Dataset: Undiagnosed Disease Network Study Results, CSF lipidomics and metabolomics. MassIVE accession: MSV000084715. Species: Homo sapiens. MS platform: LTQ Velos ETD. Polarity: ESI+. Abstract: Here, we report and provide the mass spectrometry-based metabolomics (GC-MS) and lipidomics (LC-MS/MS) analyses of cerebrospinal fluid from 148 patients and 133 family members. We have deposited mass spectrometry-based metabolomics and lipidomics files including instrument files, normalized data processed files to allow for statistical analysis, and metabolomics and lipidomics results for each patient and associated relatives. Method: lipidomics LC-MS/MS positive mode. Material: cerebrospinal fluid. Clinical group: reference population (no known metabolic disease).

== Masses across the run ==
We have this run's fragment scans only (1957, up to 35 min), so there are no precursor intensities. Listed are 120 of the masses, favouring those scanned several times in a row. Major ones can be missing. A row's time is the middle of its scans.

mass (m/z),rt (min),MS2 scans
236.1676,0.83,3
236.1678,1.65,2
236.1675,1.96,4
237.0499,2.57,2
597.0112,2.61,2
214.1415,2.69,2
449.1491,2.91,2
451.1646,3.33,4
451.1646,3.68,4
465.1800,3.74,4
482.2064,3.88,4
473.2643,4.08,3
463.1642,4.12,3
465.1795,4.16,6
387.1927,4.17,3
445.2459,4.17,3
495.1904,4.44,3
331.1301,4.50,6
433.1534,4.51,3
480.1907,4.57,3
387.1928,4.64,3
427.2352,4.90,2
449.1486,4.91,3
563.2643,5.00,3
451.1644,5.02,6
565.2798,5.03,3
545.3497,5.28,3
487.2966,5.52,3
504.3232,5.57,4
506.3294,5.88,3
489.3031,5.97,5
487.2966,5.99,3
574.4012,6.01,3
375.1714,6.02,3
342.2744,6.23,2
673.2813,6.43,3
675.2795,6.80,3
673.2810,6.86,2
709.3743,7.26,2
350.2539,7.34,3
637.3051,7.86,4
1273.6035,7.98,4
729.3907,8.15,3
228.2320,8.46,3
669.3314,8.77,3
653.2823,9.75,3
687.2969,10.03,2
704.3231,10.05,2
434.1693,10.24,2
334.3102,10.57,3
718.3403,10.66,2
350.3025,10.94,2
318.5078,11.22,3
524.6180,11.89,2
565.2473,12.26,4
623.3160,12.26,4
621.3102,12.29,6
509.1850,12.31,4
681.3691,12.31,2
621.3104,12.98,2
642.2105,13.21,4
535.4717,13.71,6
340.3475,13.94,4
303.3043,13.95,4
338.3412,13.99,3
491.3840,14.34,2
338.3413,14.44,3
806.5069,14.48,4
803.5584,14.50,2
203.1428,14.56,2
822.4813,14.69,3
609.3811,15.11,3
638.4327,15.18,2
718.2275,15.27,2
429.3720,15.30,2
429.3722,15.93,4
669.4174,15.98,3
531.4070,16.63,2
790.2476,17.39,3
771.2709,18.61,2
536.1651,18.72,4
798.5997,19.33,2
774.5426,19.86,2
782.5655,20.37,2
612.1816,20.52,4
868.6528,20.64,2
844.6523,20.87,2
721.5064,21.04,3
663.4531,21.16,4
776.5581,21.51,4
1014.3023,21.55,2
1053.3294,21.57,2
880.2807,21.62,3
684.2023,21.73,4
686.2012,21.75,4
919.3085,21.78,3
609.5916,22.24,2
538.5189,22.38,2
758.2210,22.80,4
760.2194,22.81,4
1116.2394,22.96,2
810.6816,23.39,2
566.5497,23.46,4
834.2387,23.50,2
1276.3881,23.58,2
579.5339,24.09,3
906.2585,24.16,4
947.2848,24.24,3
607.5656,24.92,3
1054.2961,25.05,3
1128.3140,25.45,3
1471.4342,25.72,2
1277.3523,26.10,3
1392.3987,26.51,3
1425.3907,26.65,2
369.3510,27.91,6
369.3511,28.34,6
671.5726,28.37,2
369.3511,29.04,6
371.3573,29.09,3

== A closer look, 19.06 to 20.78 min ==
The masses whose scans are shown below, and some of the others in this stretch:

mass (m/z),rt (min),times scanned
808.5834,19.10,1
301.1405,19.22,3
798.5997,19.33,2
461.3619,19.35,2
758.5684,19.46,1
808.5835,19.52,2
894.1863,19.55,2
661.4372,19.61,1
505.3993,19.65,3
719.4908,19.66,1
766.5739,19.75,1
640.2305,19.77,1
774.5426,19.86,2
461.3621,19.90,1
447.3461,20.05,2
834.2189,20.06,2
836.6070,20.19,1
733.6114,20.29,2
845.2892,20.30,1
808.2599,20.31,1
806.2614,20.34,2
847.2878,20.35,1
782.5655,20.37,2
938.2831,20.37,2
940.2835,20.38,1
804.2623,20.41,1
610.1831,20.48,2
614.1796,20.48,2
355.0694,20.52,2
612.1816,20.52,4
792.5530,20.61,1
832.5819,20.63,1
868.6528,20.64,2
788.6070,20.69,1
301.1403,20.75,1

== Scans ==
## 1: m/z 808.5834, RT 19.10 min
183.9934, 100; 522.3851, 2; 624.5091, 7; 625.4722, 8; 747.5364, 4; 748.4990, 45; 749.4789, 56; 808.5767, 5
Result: Ion formula probably C46H83NO8P+. This scan alone may not settle the call.

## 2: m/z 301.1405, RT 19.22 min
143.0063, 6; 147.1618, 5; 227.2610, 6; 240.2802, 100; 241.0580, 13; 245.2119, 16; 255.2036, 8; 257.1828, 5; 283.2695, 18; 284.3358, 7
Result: Ion formula C16H22NaO4+; adduct and structure open. This ion alone may not settle the call.

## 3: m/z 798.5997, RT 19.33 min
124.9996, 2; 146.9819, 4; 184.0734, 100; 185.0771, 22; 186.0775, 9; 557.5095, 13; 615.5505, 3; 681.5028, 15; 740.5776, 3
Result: Likely formula C45H84NO8P ([M+H]+, ion C45H85NO8P+). (p = 0.98). Class: Glycerophospholipids.
Peaks: 184.0734 C5H15NO4P+; 681.5028 C43H70O4P+

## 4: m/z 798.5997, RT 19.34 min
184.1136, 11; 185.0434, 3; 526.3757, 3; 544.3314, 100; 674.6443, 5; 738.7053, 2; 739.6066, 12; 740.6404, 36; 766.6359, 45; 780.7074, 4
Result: Ion formula C45H85NO8P+; adduct and structure open. This scan alone may not settle the call. Some main peaks are unassigned, so the spectrum may be mixed.

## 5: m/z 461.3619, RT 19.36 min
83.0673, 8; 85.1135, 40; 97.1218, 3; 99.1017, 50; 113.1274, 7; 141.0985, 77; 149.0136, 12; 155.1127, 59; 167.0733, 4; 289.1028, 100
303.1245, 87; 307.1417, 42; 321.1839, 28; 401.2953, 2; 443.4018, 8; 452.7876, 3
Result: Ion formula C29H49O4+; adduct and structure open. This scan alone may not settle the call. Some main peaks are unassigned, so the spectrum may be mixed.

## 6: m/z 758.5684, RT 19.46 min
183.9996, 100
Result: Ion formula C42H81NO8P+; adduct and structure open.

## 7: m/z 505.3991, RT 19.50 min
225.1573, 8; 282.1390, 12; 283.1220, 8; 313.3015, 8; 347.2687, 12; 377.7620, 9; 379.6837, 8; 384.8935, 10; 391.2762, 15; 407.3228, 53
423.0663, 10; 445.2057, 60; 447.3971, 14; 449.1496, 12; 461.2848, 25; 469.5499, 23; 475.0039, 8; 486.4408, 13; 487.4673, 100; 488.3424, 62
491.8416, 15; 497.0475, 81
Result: Ion formula probably C30H53N2O4+. This scan alone may not settle the call.

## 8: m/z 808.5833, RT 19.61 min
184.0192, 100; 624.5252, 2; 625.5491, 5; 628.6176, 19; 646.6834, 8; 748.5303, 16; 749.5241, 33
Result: Ion formula probably C46H83NO8P+. This scan alone may not settle the call. Some main peaks are unassigned, so the spectrum may be mixed.

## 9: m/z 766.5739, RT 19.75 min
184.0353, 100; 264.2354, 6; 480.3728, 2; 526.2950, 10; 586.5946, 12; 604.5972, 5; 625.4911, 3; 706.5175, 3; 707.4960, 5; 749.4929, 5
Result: Ion formula probably C44H81NO7P+.

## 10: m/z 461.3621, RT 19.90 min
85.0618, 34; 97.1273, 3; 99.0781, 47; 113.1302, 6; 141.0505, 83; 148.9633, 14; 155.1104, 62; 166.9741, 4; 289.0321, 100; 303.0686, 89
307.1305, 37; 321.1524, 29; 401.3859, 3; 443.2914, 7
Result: Ion formula C29H49O4+; adduct and structure open. This scan alone may not settle the call. Some main peaks are unassigned, so the spectrum may be mixed.

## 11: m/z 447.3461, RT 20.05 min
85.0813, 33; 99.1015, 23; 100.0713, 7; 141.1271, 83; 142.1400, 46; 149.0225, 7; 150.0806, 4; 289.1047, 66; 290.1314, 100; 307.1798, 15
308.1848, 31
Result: Ion formula probably C28H47O4+. Some main peaks are unassigned, so the spectrum may be mixed.

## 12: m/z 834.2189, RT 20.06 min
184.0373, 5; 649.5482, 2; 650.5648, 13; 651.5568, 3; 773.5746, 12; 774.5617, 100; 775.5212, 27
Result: Likely siloxane background ion. This scan alone may not settle the call. (p = 0.93)

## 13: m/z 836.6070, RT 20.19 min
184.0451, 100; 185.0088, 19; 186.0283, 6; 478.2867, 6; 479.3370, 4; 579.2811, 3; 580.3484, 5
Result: Ion formula probably C44H86NO13+. (p = 0.72).
Peaks: 184.0451 C4H10NO7+; 185.0088 C7H5O6+

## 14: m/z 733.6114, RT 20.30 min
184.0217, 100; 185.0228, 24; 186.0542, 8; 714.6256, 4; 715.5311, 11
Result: Ion formula probably C42H86O7P+. This scan alone may not settle the call. Some main peaks are unassigned, so the spectrum may be mixed.

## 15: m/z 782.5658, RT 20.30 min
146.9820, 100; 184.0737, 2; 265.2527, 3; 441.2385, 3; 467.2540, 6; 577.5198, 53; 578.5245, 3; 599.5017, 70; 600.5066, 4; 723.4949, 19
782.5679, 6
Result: Lipid PC 34:1 (C42H82NO8P, [M+Na]+); chains and positions are not fixed. (p = 0.97).
Peaks: 146.9820 C2H5NaO4P+; 467.2540 C23H41NaO6P+; 577.5198 C37H69O4+; 723.4949 C39H73NaO8P+; 782.5679 precursor

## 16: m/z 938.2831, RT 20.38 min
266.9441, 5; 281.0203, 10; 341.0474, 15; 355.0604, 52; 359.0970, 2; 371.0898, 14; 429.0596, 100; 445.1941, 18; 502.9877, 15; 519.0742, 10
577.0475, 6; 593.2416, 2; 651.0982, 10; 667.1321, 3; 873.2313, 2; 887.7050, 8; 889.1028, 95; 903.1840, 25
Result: Likely siloxane background ion. This scan alone may not settle the call. (p = 0.93)

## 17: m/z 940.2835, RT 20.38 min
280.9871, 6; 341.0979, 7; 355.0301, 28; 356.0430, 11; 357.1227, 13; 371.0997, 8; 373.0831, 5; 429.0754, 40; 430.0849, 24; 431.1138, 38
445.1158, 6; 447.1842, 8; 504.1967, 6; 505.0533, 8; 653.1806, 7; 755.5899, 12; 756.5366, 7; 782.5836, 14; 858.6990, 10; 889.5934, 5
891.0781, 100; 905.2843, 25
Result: Likely siloxane background ion. This scan alone may not settle the call. (p = 0.93)

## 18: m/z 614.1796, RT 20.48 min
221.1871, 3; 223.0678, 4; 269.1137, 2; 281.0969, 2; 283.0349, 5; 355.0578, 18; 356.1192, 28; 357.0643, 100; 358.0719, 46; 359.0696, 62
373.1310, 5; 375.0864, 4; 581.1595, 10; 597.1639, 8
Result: Ranked ion formulas (unconfirmed): C29H32N3O10S+, score 0.11.

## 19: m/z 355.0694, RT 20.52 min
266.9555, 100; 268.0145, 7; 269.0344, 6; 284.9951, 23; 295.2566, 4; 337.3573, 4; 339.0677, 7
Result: Likely siloxane background ion. This scan alone may not settle the call. (p = 0.93)

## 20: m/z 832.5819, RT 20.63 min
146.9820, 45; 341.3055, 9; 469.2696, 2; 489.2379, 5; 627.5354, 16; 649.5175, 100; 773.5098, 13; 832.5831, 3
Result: A weak lead: PC 38:4, C46H84NO8P, [M+Na]+. (p = 0.50).
Peaks: 146.9820 C2H5NaO4P+; 341.3055 C21H41O3+; 489.2379 C25H39NaO6P+; 627.5354 C41H71O4+; 773.5098 C43H75NaO8P+; 832.5831 precursor

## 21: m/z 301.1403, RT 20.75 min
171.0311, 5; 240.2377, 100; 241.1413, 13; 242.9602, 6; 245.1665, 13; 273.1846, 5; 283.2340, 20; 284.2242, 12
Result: Ion formula probably C16H22NaO4+. This scan alone may not settle the call.

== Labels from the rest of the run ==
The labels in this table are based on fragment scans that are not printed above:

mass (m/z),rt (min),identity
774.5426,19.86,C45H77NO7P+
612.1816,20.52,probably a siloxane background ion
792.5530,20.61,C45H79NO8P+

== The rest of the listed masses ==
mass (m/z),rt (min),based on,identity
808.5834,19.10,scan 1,tentatively C46H83NO8P+
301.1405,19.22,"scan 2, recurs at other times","probably C16H22NaO4+ (perhaps background, or a peak's tail)"
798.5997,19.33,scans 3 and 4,probably C45H84NO8P [M+H]+
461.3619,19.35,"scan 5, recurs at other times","probably C29H49O4+ (the spectrum may be mixed) (perhaps background, or a peak's tail)"
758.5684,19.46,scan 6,probably C42H81NO8P+
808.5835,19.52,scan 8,tentatively C46H83NO8P+ (the spectrum may be mixed)
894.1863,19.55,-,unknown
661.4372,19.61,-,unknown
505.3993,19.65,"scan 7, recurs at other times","tentatively C30H53N2O4+ (perhaps background, or a peak's tail)"
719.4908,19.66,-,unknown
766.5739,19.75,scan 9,tentatively C44H81NO7P+
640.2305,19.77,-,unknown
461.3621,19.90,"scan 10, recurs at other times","probably C29H49O4+ (the spectrum may be mixed) (perhaps background, or a peak's tail)"
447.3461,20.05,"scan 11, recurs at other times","tentatively C28H47O4+ (the spectrum may be mixed) (perhaps background, or a peak's tail)"
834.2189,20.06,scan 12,probably a siloxane background ion
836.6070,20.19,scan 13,tentatively C44H86NO13+
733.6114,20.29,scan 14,tentatively C42H86O7P+ (the spectrum may be mixed)
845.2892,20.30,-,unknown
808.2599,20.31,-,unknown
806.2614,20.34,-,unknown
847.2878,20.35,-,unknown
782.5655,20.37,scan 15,"PC 34:1, C42H82NO8P [M+Na]+"
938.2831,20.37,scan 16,probably a siloxane background ion
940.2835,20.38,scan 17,probably a siloxane background ion
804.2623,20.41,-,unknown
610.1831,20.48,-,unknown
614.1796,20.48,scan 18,unknown
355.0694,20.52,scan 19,probably a siloxane background ion
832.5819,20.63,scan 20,"tentatively PC 38:4, C46H84NO8P [M+Na]+"
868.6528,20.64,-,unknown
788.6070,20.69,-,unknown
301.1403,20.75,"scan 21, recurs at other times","tentatively C16H22NaO4+ (perhaps background, or a peak's tail)"